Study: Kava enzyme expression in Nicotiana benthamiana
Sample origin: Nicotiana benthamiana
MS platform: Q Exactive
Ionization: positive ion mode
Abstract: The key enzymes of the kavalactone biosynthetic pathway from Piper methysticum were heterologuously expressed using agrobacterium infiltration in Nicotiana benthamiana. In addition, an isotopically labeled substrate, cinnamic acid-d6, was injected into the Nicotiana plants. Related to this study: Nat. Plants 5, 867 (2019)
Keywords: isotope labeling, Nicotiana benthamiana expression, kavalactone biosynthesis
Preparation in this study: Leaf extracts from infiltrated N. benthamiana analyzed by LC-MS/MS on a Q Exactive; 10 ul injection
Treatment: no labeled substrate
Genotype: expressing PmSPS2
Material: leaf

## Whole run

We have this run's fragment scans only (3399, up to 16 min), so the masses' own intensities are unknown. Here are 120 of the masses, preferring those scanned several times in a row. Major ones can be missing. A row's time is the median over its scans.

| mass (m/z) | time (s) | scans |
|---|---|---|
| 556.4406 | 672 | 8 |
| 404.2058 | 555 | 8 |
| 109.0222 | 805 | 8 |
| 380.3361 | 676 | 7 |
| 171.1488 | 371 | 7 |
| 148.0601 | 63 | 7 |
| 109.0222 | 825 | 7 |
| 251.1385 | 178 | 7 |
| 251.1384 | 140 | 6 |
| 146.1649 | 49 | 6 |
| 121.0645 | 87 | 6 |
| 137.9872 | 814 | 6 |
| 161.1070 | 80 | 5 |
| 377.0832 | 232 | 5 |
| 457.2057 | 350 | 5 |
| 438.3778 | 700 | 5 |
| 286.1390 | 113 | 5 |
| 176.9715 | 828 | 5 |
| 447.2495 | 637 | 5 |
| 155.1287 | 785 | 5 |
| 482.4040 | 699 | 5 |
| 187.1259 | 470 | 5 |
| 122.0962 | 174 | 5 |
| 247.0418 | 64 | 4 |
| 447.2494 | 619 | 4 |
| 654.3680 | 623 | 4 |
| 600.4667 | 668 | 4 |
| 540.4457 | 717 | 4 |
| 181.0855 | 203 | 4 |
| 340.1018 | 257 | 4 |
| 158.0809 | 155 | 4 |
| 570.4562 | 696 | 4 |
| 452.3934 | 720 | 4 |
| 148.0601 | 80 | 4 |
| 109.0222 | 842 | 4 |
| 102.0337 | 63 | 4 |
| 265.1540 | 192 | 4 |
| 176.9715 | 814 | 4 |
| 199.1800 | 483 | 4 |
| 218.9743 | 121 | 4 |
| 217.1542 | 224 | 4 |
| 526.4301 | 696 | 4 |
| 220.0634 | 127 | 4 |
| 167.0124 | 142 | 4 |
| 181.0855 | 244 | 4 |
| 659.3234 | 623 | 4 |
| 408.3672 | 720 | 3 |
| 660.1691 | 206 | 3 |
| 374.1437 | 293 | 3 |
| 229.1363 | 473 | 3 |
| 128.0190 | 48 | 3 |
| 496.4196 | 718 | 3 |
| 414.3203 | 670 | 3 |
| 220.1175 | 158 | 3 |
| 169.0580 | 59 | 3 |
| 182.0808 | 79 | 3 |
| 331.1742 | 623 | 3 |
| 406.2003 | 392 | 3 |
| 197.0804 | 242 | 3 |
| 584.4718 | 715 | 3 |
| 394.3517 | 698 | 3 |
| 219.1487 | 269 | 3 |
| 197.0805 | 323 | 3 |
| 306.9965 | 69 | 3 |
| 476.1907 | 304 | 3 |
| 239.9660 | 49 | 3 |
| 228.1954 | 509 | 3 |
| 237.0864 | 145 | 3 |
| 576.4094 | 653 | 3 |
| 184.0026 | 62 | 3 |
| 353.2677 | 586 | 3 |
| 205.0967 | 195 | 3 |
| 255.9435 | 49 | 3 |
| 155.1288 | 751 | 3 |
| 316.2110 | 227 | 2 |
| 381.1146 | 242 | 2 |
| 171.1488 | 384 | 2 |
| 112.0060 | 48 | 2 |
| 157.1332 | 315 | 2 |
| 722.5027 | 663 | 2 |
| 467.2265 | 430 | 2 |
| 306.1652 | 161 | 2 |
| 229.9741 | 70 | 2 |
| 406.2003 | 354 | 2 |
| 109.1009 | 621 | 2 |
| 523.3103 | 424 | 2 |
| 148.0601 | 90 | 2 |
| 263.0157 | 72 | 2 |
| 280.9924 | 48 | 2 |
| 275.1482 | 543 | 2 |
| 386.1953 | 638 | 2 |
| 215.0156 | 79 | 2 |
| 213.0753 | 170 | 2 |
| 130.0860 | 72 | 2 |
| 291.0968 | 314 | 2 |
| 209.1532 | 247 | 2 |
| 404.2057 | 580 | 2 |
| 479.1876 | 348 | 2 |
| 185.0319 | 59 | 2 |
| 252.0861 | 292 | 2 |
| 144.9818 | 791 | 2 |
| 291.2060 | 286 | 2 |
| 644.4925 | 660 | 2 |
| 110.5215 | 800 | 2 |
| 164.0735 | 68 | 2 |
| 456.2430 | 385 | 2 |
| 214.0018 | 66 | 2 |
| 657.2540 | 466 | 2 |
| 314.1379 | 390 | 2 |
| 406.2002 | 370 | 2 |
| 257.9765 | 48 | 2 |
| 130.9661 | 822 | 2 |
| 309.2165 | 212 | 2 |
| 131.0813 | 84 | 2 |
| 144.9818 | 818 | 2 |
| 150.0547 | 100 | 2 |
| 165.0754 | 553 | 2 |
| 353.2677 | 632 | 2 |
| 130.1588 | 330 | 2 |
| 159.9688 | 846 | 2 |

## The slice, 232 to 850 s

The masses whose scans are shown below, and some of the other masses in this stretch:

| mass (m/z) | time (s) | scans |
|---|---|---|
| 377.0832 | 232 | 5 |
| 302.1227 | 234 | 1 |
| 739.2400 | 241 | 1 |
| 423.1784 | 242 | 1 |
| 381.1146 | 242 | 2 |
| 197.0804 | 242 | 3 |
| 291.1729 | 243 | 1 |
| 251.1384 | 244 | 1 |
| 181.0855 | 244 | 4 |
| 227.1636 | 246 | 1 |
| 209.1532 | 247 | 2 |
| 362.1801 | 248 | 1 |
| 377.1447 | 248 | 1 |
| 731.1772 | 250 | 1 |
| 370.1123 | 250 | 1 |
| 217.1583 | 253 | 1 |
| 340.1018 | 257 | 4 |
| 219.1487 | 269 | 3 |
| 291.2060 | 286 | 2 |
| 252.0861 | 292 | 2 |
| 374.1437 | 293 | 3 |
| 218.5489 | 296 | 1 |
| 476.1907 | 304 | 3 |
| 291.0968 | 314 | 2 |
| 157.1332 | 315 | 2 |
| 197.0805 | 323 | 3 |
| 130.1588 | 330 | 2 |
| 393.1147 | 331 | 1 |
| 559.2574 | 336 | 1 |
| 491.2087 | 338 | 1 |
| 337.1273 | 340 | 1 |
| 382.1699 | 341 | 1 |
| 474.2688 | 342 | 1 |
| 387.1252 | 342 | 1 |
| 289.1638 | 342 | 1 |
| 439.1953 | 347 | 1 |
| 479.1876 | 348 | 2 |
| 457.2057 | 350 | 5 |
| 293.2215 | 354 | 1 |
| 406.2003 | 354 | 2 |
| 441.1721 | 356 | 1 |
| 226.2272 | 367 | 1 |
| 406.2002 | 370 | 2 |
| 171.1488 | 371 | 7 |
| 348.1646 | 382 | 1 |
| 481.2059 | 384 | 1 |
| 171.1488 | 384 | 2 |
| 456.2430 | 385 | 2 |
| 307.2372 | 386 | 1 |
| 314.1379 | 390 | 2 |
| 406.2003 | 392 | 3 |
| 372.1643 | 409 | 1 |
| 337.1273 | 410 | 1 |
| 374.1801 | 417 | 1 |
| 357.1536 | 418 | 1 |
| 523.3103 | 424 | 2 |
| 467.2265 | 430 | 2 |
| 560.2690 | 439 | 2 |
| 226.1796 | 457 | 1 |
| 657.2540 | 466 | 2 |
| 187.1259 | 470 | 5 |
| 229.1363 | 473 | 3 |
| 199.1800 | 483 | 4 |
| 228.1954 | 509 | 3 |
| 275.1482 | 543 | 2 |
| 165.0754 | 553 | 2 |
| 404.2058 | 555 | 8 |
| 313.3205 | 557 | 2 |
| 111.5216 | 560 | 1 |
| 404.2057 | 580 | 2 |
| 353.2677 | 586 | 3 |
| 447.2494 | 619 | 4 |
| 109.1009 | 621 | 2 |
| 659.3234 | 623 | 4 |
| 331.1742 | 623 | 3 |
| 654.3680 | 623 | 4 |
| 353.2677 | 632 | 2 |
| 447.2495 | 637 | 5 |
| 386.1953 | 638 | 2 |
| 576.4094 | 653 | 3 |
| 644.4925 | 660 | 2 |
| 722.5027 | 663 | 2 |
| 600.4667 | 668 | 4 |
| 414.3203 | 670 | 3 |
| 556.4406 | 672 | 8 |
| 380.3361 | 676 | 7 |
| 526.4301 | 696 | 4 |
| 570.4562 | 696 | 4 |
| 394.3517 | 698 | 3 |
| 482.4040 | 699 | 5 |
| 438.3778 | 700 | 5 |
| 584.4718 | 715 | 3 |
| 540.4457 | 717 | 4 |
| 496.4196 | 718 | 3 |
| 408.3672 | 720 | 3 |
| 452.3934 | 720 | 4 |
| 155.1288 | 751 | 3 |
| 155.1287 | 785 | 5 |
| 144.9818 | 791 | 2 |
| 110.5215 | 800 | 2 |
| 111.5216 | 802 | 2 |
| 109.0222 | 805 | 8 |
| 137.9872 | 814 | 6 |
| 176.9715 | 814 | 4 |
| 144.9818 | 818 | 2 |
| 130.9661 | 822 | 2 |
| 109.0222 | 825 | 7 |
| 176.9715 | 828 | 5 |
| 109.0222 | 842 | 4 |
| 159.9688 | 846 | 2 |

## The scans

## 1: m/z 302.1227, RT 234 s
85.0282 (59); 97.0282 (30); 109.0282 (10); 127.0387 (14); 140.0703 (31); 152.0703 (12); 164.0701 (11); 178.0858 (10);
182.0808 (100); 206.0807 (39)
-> The ion is C13H20NO7+. (p = 0.99).
Peak formulas, by exact mass: 85.0282 = C4H5O2+; 97.0282 = C5H5O2+; 109.0282 = C6H5O2+; 127.0387 = C6H7O3+; 140.0703 = C7H10NO2+; 152.0703 = C8H10NO2+; 164.0701 = C9H10NO2+; 178.0858 = C10H12NO2+; 182.0808 = C9H12NO3+; 206.0807 = C11H12NO3+

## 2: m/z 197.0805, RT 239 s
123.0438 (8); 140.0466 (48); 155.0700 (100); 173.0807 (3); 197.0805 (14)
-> The ion is C10H13O4+. (p = 1.00). Likely class: Organooxygen compounds.
Peak formulas, by exact mass: 123.0438 = C7H7O2+; 140.0466 = C7H8O3+•; 155.0700 = C8H11O3+; 197.0805 = precursor

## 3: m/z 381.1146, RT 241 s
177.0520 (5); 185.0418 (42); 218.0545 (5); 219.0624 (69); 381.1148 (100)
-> Tentatively COc1cc(C(C)=O)cc(OC)c1OC1OC(CO)C(O)C(O)C1O or a related isomer (C16H22O9, [M+Na]+). (p = 0.51). Likely class: Organooxygen compounds.
Candidates for C16H22O9 [M+Na]+, with the chance of each: COc1cc(C(C)=O)cc(OC)c1OC1OC(CO)C(O)C(O)C1O, p=0.16; other, p=0.84
Peak formulas, by exact mass: 177.0520 = C8H10NaO3+; 185.0418 = C6H10NaO5+; 219.0624 = C10H12NaO4+; 381.1148 = precursor

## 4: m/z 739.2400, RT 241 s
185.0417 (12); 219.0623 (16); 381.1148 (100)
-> Appears at about the same time as scan 3, and the two masses fit one molecule, C16H22O9, as [M+Na]+ there and [2M+Na]+ here. That would make the ion C32H44NaO18+.
Peak formulas, by exact mass: 185.0417 = C6H10NaO5+; 219.0623 = C10H12NaO4+; 381.1148 = C16H22NaO9+

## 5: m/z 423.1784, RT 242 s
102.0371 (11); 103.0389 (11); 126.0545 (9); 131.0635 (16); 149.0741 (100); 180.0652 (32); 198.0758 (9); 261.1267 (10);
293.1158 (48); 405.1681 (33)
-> Likely formula C17H30N2O8S ([M+H]+, ion C17H31N2O8S+). (p = 0.98).
Candidates for C17H30N2O8S [M+H]+, with the chance of each: CC(C)(CO)C(O)C(=O)NCCC(=O)NCCSC(=O)CC(O)CCC(=O)O, p=0.11; CC(O)(CC(=O)O)CC(=O)SCCNC(=O)CCNC(=O)C(O)C(C)(C)CO (in silico), p=0.05; other, p=0.84
Peak formulas, by exact mass: 102.0371 = C4H8NS+; 103.0389 = C4H7O3+; 126.0545 = C6H8NO2+; 131.0635 = C5H11N2S+; 149.0741 = C5H13N2OS+; 180.0652 = C9H10NO3+; 198.0758 = C9H12NO4+; 261.1267 = C11H21N2O3S+; 293.1158 = C11H21N2O5S+; 405.1681 = C17H29N2O7S+

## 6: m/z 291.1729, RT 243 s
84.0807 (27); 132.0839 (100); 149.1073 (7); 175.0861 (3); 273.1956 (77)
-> Likely formula C13H26N2O3S ([M+H]+, ion C13H27N2O3S+). (p = 0.98). Likely class: Carboxylic acids and derivatives.
Peak formulas, by exact mass: 84.0807 = C5H10N+; 132.0839 = C6H14NS+; 149.1073 = C9H13N2+

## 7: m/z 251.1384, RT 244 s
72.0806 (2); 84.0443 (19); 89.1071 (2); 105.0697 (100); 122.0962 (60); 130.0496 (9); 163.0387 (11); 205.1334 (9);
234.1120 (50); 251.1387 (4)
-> Likely formula C13H18N2O3 ([M+H]+, ion C13H19N2O3+). (p = 0.99). Likely class: Carboxylic acids and derivatives.
Candidates for C13H18N2O3 [M+H]+, with the chance of each: 2-amino-5-oxo-5-(2-phenylethylamino)pentanoic acid, NC(CCC(=O)NCCc1ccccc1)C(=O)O (in silico), p=0.23; other, p=0.77
Peak formulas, by exact mass: 84.0443 = C4H6NO+; 105.0697 = C8H9+; 122.0962 = C8H12N+; 130.0496 = C5H8NO3+; 163.0387 = C9H7O3+; 205.1334 = C12H17N2O+; 234.1120 = C13H16NO3+; 251.1387 = precursor

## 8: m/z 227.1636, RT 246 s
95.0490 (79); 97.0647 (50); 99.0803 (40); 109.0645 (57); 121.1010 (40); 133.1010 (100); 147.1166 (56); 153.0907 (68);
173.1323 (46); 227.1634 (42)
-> Likely formula C13H22O3 ([M+H]+, ion C13H23O3+). (p = 0.92).
Peak formulas, by exact mass: 95.0490 = C6H7O+; 97.0647 = C6H9O+; 99.0803 = C6H11O+; 109.0645 = C7H9O+; 121.1010 = C9H13+; 133.1010 = C10H13+; 147.1166 = C11H15+; 153.0907 = C9H13O2+; 173.1323 = C13H17+; 227.1634 = precursor

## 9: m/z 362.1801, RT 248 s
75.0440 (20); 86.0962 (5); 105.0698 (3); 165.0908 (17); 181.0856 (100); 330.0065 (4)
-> Likely formula C16H24O8 ([M+NH4]+, ion C16H28NO8+). (p = 0.99). Likely class: Organooxygen compounds.
Candidates for C16H24O8 [M+NH4]+, with the chance of each: COc1cc(C(C)O)cc(OC)c1OC1OC(C)C(O)C(O)C1O (in silico), p=0.19; other, p=0.81
Peak formulas, by exact mass: 75.0440 = C3H7O2+; 165.0908 = C10H13O2+; 181.0856 = C10H13O3+

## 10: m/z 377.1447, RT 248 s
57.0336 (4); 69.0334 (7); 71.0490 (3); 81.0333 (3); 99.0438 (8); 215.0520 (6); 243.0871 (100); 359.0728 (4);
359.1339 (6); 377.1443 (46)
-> [M+H]+, C17H20N4O6, Cc1cc2nc3c(=O)[nH]c(=O)nc-3n(CC(O)C(O)C(O)CO)c2cc1C, Riboflavin [level 2]. (Pteridines and derivatives).
Peak formulas, by exact mass: 57.0336 = C3H5O+; 69.0334 = C4H5O+; 71.0490 = C4H7O+; 81.0333 = C5H5O+; 99.0438 = C5H7O2+; 243.0871 = C12H11N4O2+ (piece *n1c2nc(=O)[nH]c(=O)c-2nc2cc(C)c(C)cc21); 359.1339 = C17H19N4O5+; 377.1443 = precursor

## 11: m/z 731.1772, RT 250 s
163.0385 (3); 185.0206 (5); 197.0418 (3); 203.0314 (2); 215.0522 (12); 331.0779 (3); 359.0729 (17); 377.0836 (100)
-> The ion is C32H36NaO18+. (p = 0.98). Likely class: Organooxygen compounds.
Peak formulas, by exact mass: 185.0206 = C9H6NaO3+; 215.0522 = C7H12NaO6+; 359.0729 = C16H16NaO8+; 377.0836 = C16H18NaO9+

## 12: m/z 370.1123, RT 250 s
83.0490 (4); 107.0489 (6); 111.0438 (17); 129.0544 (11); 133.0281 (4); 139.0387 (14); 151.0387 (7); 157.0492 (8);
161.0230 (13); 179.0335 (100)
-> The ion is C16H20NO9+. (p = 1.00).
Peak formulas, by exact mass: 83.0490 = C5H7O+; 107.0489 = C7H7O+; 111.0438 = C6H7O2+; 129.0544 = C6H9O3+; 133.0281 = C8H5O2+; 139.0387 = C7H7O3+; 151.0387 = C8H7O3+; 157.0492 = C7H9O4+; 161.0230 = C9H5O3+; 179.0335 = C9H7O4+

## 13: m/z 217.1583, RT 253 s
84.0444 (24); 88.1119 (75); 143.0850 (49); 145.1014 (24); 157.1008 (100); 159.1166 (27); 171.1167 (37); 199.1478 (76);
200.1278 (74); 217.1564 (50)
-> Neutral losses: H2O to 199.1478, C2H6O to 171.1167. Small ions: 171.1167 C13H15+, 159.1166 C12H15+, 157.1008 C12H13+, 145.1014 C11H13+, 143.0850 C11H11+.

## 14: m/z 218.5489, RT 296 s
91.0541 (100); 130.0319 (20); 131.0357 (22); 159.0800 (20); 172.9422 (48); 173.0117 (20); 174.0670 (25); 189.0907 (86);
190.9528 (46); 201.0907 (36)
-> Unassigned.

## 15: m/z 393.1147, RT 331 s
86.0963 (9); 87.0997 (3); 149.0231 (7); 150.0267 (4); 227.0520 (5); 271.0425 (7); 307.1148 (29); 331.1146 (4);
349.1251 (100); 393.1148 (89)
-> Likely formula C17H22O9 ([M+Na]+, ion C17H22NaO9+). (p = 0.97). Likely class: Organooxygen compounds.
Peak formulas, by exact mass: 149.0231 = C8H5O3+; 227.0520 = C8H12NaO6+; 271.0425 = C9H12NaO8+; 307.1148 = C14H20NaO6+; 331.1146 = C16H20NaO6+; 349.1251 = C16H22NaO7+; 393.1148 = precursor

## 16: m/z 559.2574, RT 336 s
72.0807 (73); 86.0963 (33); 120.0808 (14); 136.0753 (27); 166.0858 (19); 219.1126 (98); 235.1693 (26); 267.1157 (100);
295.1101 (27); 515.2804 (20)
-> Likely formula C28H38N4O6S ([M+H]+, ion C28H39N4O6S+). (p = 0.98). Likely class: Carboxylic acids and derivatives.
Candidates for C28H38N4O6S [M+H]+, with the chance of each: CSCCC(NC(=O)C(N)Cc1ccc(O)cc1)C(=O)NC(C(=O)NC(Cc1ccccc1)C(=O)O)C(C)C (in silico), p=0.18; other, p=0.82
Peak formulas, by exact mass: 72.0807 = C4H10N+; 86.0963 = C5H12N+; 120.0808 = C8H10N+; 136.0753 = C8H10NO+; 166.0858 = C9H12NO2+; 219.1126 = C12H15N2O2+; 235.1693 = C15H23O2+; 295.1101 = C14H19N2O3S+

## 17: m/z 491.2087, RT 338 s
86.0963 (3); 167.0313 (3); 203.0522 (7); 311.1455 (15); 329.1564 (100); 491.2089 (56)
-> Likely formula C20H36O12 ([M+Na]+, ion C20H36NaO12+). (p = 0.98).
Peak formulas, by exact mass: 203.0522 = C6H12NaO6+; 311.1455 = C14H24NaO6+; 329.1564 = C14H26NaO7+; 491.2089 = precursor

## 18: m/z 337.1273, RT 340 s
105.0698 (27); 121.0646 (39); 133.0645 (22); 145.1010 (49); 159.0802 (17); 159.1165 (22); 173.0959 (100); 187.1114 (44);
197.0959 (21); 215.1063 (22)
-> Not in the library, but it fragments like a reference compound (C=C(C)C(=O)OC1CC(C)(O)C(=O)CC(O)C(C)=CC2OC(=O)C(=C)C21) offset by -28.0313 = -C2H4. 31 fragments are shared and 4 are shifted. Likely C17H20O7, observed as [M+H]+. The formula is firmer than the structure.
Peak formulas, by exact mass: 105.0698 = C8H9+; 121.0646 = C8H9O+; 133.0645 = C9H9O+; 145.1010 = C11H13+; 159.0802 = C11H11O+; 159.1165 = C12H15+; 173.0959 = C12H13O+; 187.1114 = C13H15O+; 197.0959 = C14H13O+; 215.1063 = C14H15O2+

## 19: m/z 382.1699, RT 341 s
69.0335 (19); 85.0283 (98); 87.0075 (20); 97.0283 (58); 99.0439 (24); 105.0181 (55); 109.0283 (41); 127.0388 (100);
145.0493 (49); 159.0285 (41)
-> Likely formula C15H24O10 ([M+NH4]+, ion C15H28NO10+). (p = 0.91).
Candidates for C15H24O10 [M+NH4]+, with the chance of each: CCCCCC(=O)OC1OC(COC(=O)CC(=O)O)C(O)C(O)C1O (in silico), p=0.20; other, p=0.80
Peak formulas, by exact mass: 69.0335 = C4H5O+; 85.0283 = C4H5O2+; 87.0075 = C3H3O3+; 97.0283 = C5H5O2+; 99.0439 = C5H7O2+; 105.0181 = C3H5O4+; 109.0283 = C6H5O2+; 127.0388 = C6H7O3+; 145.0493 = C6H9O4+; 159.0285 = C6H7O5+

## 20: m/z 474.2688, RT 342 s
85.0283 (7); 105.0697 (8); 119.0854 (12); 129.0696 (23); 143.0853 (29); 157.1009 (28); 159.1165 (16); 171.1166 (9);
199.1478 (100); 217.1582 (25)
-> Likely formula C23H36O9 ([M+NH4]+, ion C23H40NO9+). (p = 0.99). Likely class: Prenol lipids.
Peak formulas, by exact mass: 85.0283 = C4H5O2+; 105.0697 = C8H9+; 119.0854 = C9H11+; 129.0696 = C10H9+; 143.0853 = C11H11+; 157.1009 = C12H13+; 159.1165 = C12H15+; 171.1166 = C13H15+; 199.1478 = C15H19+; 217.1582 = C15H21O+

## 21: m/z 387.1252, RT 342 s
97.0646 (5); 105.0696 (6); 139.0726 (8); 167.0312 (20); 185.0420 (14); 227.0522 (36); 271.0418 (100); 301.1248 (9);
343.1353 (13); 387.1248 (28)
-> Appears at about the same time as scan 19, and together they fit one molecule, C15H24O10, as [M+NH4]+ there and [M+Na]+ here. That would make the ion C15H24NaO10+.
Candidates for C15H24O10 [M+Na]+, with the chance of each: CCCCCC(=O)OC1OC(COC(=O)CC(=O)O)C(O)C(O)C1O (in silico), p=0.17; other, p=0.83
Peak formulas, by exact mass: 97.0646 = C6H9O+; 105.0696 = C8H9+; 139.0726 = C6H12NaO2+; 167.0312 = C6H8NaO4+; 185.0420 = C6H10NaO5+; 227.0522 = C8H12NaO6+; 271.0418 = C9H12NaO8+; 301.1248 = C12H22NaO7+; 343.1353 = C14H24NaO8+; 387.1248 = precursor

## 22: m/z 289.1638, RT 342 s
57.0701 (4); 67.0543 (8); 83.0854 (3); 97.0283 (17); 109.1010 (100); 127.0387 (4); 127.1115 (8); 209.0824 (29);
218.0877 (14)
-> The ion is C14H25O6+. (p = 1.00).
Peak formulas, by exact mass: 67.0543 = C5H7+; 97.0283 = C5H5O2+; 109.1010 = C8H13+; 127.0387 = C6H7O3+; 127.1115 = C8H15O+

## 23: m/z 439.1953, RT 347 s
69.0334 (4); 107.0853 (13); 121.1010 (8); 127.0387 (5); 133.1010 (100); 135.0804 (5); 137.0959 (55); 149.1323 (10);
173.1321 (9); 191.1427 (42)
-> The ion is C22H31O9+. (p = 0.94).
Peak formulas, by exact mass: 69.0334 = C4H5O+; 107.0853 = C8H11+; 121.1010 = C9H13+; 127.0387 = C6H7O3+; 133.1010 = C10H13+; 135.0804 = C9H11O+; 137.0959 = C9H13O+; 149.1323 = C11H17+; 173.1321 = C13H17+; 191.1427 = C13H19O+

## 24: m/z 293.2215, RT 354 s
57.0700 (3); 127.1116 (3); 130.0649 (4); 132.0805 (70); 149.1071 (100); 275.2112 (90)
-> Likely formula C17H28N2O2 ([M+H]+, ion C17H29N2O2+). (p = 0.98). Likely class: Pyridines and derivatives.
Candidates for C17H28N2O2 [M+H]+, with the chance of each: CCCCCCCC(=O)NCCCC(O)c1cccnc1 (in silico), p=0.20; other, p=0.80
Peak formulas, by exact mass: 132.0805 = C9H10N+; 149.1071 = C9H13N2+; 275.2112 = C17H27N2O+

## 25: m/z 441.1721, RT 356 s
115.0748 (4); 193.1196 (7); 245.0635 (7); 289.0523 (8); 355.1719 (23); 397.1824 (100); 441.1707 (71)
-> Likely formula C19H30O10 ([M+Na]+, ion C19H30NaO10+). (p = 0.99).
Peak formulas, by exact mass: 193.1196 = C10H18NaO2+; 245.0635 = C8H14NaO7+; 289.0523 = C9H14NaO9+; 355.1719 = C16H28NaO7+; 397.1824 = C18H30NaO8+; 441.1707 = precursor

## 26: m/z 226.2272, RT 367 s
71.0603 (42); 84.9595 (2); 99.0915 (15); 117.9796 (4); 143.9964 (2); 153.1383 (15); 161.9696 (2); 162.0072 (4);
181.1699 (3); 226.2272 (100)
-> Likely formula C13H27N3 ([M+H]+, ion C13H28N3+). (p = 0.90). Likely class: Organonitrogen compounds.
Candidates for C13H27N3 [M+H]+, with the chance of each: 2-cyclohexyl-1,1-diethyl-3,3-dimethylguanidine, CCN(CC)C(=NC1CCCCC1)N(C)C, p=0.41; other, p=0.59
Peak formulas, by exact mass: 71.0603 = C3H7N2+; 99.0915 = C5H11N2+; 153.1383 = C9H17N2+; 181.1699 = C11H21N2+; 226.2272 = precursor

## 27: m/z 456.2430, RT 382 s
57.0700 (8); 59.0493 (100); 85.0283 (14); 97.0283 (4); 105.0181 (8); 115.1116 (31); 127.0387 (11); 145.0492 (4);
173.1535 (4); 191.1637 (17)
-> Likely formula C19H34O11 ([M+NH4]+, ion C19H38NO11+). (p = 0.99). Likely class: Fatty Acyls.
Peak formulas, by exact mass: 57.0700 = C4H9+; 59.0493 = C3H7O+; 85.0283 = C4H5O2+; 97.0283 = C5H5O2+; 105.0181 = C3H5O4+; 115.1116 = C7H15O+; 127.0387 = C6H7O3+; 145.0492 = C6H9O4+; 173.1535 = C10H21O2+; 191.1637 = C10H23O3+

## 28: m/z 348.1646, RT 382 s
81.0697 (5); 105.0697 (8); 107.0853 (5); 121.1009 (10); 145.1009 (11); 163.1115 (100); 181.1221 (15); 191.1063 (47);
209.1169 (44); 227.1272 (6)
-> Likely formula C15H22O8 ([M+NH4]+, ion C15H26NO8+). (p = 0.95).
Peak formulas, by exact mass: 81.0697 = C6H9+; 105.0697 = C8H9+; 107.0853 = C8H11+; 121.1009 = C9H13+; 145.1009 = C11H13+; 163.1115 = C11H15O+; 181.1221 = C11H17O2+; 191.1063 = C12H15O2+; 209.1169 = C12H17O3+; 227.1272 = C12H19O4+

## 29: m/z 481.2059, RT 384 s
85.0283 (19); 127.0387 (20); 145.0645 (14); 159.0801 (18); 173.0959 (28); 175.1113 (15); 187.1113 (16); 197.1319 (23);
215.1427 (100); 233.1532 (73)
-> The ion is C24H33O10+. (p = 0.99). Likely class: Prenol lipids.
Peak formulas, by exact mass: 85.0283 = C4H5O2+; 127.0387 = C6H7O3+; 145.0645 = C10H9O+; 159.0801 = C11H11O+; 173.0959 = C12H13O+; 175.1113 = C12H15O+; 187.1113 = C13H15O+; 197.1319 = C15H17+; 215.1427 = C15H19O+; 233.1532 = C15H21O2+

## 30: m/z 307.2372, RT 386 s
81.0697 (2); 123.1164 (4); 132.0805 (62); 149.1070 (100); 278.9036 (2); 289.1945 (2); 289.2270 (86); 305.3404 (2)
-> Likely formula C18H30N2O2 ([M+H]+, ion C18H31N2O2+). (p = 0.98). Likely class: Pyridines and derivatives.
Candidates for C18H30N2O2 [M+H]+, with the chance of each: CC(C)CCCCCC(=O)NCCCC(O)c1cccnc1 (in silico), p=0.16; CCCCCCCCC(=O)NCCCC(O)c1cccnc1 (in silico), p=0.03; other, p=0.81
Peak formulas, by exact mass: 132.0805 = C9H10N+; 149.1070 = C9H13N2+; 289.2270 = C18H29N2O+

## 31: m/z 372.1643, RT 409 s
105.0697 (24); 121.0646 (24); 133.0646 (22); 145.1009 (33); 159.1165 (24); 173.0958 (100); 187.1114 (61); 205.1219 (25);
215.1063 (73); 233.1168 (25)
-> Likely formula C17H22O8 ([M+NH4]+, ion C17H26NO8+). (p = 0.97).
Peak formulas, by exact mass: 105.0697 = C8H9+; 121.0646 = C8H9O+; 133.0646 = C9H9O+; 145.1009 = C11H13+; 159.1165 = C12H15+; 173.0958 = C12H13O+; 187.1114 = C13H15O+; 205.1219 = C13H17O2+; 215.1063 = C14H15O2+; 233.1168 = C14H17O3+

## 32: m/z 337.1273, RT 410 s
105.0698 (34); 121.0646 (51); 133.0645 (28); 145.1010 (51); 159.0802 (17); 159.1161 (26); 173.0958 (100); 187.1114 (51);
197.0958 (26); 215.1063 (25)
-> Elutes with scan 31, and the two masses fit one molecule, C17H22O8, as [M+NH4]+ there and [M+H-H2O]+ here. So this ion is probably C17H21O7+.
Peak formulas, by exact mass: 105.0698 = C8H9+; 121.0646 = C8H9O+; 133.0645 = C9H9O+; 145.1010 = C11H13+; 159.0802 = C11H11O+; 159.1161 = C12H15+; 173.0958 = C12H13O+; 187.1114 = C13H15O+; 197.0958 = C14H13O+; 215.1063 = C14H15O2+

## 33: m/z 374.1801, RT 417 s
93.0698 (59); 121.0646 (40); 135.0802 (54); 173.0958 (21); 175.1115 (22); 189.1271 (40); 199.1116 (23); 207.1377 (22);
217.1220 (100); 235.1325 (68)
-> Likely formula C17H24O8 ([M+NH4]+, ion C17H28NO8+). (p = 0.87).
Peak formulas, by exact mass: 93.0698 = C7H9+; 121.0646 = C8H9O+; 135.0802 = C9H11O+; 173.0958 = C12H13O+; 175.1115 = C12H15O+; 189.1271 = C13H17O+; 199.1116 = C14H15O+; 207.1377 = C13H19O2+; 217.1220 = C14H17O2+; 235.1325 = C14H19O3+

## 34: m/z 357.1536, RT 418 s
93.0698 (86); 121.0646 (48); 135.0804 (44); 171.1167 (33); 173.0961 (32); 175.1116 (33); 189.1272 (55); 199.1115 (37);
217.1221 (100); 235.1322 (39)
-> Comes out with scan 33, and together they fit one molecule, C17H24O8, as [M+NH4]+ there and [M+H]+ here. The ion is then C17H25O8+.
Peak formulas, by exact mass: 93.0698 = C7H9+; 121.0646 = C8H9O+; 135.0804 = C9H11O+; 171.1167 = C13H15+; 173.0961 = C12H13O+; 175.1116 = C12H15O+; 189.1272 = C13H17O+; 199.1115 = C14H15O+; 217.1221 = C14H17O2+; 235.1322 = C14H19O3+

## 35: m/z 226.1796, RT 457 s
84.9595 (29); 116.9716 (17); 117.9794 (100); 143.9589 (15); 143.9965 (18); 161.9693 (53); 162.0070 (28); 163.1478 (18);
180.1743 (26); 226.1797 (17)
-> The ion is C13H24NO2+. This ion alone may not settle the call. Some main peaks are unassigned, so the spectrum may be mixed.

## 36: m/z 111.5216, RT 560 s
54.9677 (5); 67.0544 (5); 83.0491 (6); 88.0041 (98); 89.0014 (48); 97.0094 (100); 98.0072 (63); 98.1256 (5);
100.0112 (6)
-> Unknown.

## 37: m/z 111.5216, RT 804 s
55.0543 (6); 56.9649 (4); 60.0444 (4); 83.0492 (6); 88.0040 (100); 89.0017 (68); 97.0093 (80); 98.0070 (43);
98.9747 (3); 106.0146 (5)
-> Not annotated.

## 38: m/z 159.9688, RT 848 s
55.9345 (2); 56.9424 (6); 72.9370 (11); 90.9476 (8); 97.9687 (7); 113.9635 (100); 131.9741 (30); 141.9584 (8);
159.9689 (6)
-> Likely inorganic or metal-containing ion. (p = 0.80)

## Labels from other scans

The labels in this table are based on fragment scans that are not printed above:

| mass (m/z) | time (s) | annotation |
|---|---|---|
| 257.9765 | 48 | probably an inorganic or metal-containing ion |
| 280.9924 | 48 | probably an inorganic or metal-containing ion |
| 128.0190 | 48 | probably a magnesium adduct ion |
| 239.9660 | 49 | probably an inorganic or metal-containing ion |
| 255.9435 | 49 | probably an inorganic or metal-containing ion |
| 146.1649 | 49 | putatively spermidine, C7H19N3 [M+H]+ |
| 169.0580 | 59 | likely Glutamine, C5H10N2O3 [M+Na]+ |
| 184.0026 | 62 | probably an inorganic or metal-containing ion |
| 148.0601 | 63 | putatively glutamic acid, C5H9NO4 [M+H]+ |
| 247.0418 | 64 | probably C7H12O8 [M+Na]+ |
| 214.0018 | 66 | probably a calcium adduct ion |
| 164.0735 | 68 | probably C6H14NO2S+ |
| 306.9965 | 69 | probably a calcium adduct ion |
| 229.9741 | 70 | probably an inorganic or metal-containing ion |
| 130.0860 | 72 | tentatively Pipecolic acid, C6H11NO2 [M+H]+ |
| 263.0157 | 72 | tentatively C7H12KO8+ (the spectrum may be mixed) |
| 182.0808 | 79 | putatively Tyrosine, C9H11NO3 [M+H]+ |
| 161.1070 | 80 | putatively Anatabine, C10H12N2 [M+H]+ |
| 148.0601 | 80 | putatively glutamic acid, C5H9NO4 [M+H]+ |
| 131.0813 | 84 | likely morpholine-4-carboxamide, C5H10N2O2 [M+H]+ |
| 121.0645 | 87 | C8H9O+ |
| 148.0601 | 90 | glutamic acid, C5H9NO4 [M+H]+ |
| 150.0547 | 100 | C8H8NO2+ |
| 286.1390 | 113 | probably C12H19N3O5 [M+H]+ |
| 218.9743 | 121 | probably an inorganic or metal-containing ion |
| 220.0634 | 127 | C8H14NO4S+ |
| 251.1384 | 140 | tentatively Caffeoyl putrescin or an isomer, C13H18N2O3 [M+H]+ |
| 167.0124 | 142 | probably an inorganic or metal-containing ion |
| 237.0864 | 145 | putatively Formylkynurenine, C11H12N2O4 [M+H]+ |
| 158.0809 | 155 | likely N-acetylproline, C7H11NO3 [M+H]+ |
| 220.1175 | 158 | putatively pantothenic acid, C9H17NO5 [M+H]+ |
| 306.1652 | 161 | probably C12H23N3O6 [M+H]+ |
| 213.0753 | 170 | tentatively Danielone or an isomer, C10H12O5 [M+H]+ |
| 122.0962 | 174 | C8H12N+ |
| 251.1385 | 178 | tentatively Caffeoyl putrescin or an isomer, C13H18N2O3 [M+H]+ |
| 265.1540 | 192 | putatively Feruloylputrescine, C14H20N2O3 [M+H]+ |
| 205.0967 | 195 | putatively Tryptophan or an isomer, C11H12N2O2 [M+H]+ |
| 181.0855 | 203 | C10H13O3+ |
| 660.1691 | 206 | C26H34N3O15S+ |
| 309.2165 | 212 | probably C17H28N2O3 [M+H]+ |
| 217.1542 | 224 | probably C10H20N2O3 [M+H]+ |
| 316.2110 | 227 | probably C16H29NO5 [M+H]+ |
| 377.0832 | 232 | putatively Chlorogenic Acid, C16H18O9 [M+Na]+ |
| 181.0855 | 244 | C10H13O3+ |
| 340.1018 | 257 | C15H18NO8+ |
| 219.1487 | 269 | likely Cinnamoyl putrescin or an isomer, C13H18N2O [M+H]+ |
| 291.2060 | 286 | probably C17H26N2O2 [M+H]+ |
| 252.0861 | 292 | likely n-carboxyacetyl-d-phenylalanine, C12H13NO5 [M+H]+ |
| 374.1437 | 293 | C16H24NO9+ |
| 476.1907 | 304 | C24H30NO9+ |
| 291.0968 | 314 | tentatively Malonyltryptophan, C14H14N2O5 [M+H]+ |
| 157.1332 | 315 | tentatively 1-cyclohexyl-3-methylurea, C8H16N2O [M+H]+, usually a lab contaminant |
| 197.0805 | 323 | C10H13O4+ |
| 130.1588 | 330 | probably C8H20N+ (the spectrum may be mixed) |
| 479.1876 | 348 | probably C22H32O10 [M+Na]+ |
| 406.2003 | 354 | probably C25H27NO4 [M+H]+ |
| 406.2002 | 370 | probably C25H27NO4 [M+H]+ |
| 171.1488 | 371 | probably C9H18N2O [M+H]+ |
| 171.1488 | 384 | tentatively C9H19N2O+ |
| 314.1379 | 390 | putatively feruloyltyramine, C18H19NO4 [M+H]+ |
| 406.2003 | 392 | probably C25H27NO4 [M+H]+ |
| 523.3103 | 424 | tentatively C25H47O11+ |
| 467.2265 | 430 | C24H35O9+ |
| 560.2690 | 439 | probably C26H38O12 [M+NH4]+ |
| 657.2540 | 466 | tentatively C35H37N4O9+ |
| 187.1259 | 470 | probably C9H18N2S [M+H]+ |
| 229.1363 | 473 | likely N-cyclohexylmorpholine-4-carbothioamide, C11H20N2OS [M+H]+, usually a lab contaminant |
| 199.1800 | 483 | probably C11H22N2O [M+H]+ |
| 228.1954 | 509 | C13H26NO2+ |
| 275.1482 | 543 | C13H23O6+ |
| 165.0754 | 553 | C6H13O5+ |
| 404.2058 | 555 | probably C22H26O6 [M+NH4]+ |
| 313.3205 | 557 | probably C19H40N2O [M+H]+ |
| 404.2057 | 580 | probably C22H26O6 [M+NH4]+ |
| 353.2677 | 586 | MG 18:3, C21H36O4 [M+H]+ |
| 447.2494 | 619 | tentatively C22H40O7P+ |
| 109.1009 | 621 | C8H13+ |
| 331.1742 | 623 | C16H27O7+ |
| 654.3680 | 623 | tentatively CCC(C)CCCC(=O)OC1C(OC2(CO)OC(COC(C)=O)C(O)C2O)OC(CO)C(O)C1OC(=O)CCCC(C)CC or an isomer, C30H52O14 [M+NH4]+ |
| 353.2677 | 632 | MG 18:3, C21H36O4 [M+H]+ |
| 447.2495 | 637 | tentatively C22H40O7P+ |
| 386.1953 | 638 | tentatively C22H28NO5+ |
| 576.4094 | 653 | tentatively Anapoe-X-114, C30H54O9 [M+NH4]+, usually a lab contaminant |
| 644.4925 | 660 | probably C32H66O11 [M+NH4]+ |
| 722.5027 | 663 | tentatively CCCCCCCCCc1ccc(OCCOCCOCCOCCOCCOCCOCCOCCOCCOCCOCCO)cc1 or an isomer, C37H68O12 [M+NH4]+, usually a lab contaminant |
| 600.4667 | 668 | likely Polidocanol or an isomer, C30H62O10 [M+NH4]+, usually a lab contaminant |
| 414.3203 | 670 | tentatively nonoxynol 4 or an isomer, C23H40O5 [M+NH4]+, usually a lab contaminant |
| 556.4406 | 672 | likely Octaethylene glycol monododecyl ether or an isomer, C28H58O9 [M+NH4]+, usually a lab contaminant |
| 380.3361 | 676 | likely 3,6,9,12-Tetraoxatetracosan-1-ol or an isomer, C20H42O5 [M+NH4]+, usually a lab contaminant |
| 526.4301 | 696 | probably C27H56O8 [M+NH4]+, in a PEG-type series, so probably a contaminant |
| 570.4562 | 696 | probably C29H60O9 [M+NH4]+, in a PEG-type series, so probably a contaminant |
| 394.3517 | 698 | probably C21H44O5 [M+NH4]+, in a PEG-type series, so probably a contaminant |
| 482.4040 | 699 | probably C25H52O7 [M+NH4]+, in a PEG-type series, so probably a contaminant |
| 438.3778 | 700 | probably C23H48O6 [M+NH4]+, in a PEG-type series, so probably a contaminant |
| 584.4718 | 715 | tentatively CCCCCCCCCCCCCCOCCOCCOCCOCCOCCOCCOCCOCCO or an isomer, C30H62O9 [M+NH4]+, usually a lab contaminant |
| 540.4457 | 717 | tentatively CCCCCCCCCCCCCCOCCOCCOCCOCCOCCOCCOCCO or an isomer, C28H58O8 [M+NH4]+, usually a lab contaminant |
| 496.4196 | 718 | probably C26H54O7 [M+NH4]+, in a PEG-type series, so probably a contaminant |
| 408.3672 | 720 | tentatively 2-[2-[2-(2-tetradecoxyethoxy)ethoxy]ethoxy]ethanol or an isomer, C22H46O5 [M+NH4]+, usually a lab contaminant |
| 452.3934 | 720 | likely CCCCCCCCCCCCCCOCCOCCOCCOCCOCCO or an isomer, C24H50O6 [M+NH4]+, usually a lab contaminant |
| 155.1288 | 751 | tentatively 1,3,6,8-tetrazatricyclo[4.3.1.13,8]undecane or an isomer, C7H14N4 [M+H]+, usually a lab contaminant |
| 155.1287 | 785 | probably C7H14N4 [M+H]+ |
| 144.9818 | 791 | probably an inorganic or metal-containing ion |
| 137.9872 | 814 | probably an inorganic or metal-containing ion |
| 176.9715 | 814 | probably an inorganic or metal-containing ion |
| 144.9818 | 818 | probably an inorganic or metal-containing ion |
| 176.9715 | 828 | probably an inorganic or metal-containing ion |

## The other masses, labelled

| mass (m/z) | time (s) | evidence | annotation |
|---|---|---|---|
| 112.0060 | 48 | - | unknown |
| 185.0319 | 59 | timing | probably [M+K]+ of the molecule that gives 169.0580 (likely Glutamine) |
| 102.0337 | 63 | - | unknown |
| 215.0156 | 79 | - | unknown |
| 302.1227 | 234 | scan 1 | C13H20NO7+ |
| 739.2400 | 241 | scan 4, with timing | probably [2M+Na]+ of the molecule that gives 381.1146 (tentatively COc1cc(C(C)=O)cc(OC)c1OC1OC(CO)C(O)C(O)C1O or an isomer) |
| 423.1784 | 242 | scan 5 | probably C17H30N2O8S [M+H]+ |
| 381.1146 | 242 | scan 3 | tentatively COc1cc(C(C)=O)cc(OC)c1OC1OC(CO)C(O)C(O)C1O or an isomer, C16H22O9 [M+Na]+ |
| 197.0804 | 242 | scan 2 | C10H13O4+ |
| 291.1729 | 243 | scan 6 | probably C13H26N2O3S [M+H]+ |
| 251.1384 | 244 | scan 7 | probably C13H18N2O3 [M+H]+ |
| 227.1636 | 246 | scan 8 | probably C13H22O3 [M+H]+ |
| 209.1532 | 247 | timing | probably [M+H-H2O]+ of the molecule that gives 227.1636 (C13H22O3) |
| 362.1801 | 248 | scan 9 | probably C16H24O8 [M+NH4]+ |
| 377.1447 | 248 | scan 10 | putatively Riboflavin, C17H20N4O6 [M+H]+ |
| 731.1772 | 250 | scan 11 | C32H36NaO18+ |
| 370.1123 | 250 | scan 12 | C16H20NO9+ |
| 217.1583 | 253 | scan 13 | unknown |
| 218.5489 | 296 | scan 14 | unknown |
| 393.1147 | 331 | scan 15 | probably C17H22O9 [M+Na]+ |
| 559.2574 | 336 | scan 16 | probably C28H38N4O6S [M+H]+ |
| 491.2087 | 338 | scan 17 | probably C20H36O12 [M+Na]+ |
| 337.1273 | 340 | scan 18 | probably C17H20O7 [M+H]+ |
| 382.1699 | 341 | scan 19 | probably C15H24O10 [M+NH4]+ |
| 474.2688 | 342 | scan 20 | probably C23H36O9 [M+NH4]+ |
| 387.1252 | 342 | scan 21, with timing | probably [M+Na]+ of the molecule that gives 382.1699 (C15H24O10) |
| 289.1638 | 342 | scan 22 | C14H25O6+ |
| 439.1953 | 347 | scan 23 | C22H31O9+ |
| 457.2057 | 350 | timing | probably [M+H]+ of the molecule that gives 479.1876 (C22H32O10) |
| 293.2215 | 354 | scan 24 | probably C17H28N2O2 [M+H]+ |
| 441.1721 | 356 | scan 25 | probably C19H30O10 [M+Na]+ |
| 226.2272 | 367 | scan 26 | probably C13H27N3 [M+H]+ |
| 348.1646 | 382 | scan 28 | probably C15H22O8 [M+NH4]+ |
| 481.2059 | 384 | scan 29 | C24H33O10+ |
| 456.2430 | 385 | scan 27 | probably C19H34O11 [M+NH4]+ |
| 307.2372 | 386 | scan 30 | probably C18H30N2O2 [M+H]+ |
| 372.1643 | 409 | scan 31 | probably C17H22O8 [M+NH4]+ |
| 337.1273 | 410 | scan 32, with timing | probably [M+H-H2O]+ of the molecule that gives 372.1643 (C17H22O8) |
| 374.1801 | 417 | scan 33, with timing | probably [M+NH4]+ of the molecule that gives 357.1536 (C17H24O8) |
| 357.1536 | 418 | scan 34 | probably C17H24O8 [M+H]+ |
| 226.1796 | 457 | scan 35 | probably C13H24NO2+ (the spectrum may be mixed) |
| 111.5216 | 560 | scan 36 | unknown |
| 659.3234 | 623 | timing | probably [M+Na]+ of the molecule that gives 654.3680 (C30H52O14) |
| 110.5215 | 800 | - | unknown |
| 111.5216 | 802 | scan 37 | unknown |
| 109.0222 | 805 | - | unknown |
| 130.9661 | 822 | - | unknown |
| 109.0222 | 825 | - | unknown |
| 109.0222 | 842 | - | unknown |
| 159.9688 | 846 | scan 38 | probably an inorganic or metal-containing ion |

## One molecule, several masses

- At 59 s, 2 masses probably come from one molecule, likely Glutamine (C5H10N2O3): 169.0580 [M+Na]+ and 185.0319 [M+K]+.
- At 242 s, 2 masses probably come from one molecule, tentatively COc1cc(C(C)=O)cc(OC)c1OC1OC(CO)C(O)C(O)C1O or an isomer (C16H22O9): 381.1146 [M+Na]+ and 739.2400 [2M+Na]+.
- At 246 s, 2 masses probably come from one molecule, C13H22O3: 227.1636 [M+H]+ and 209.1532 [M+H-H2O]+.
- At 341 s, 2 masses probably come from one molecule, C15H24O10: 382.1699 [M+NH4]+ and 387.1252 [M+Na]+.
- At 348 s, 2 masses probably come from one molecule, C22H32O10: 479.1876 [M+Na]+ and 457.2057 [M+H]+.
- At 409 s, 2 masses probably come from one molecule, C17H22O8: 372.1643 [M+NH4]+ and 337.1273 [M+H-H2O]+.
- At 418 s, 2 masses probably come from one molecule, C17H24O8: 357.1536 [M+H]+ and 374.1801 [M+NH4]+.
- At 623 s, 2 masses probably come from one molecule, tentatively CCC(C)CCCC(=O)OC1C(OC2(CO)OC(COC(C)=O)C(O)C2O)OC(CO)C(O)C1OC(=O)CCCC(C)CC or an isomer (C30H52O14): 654.3680 [M+NH4]+ and 659.3234 [M+Na]+.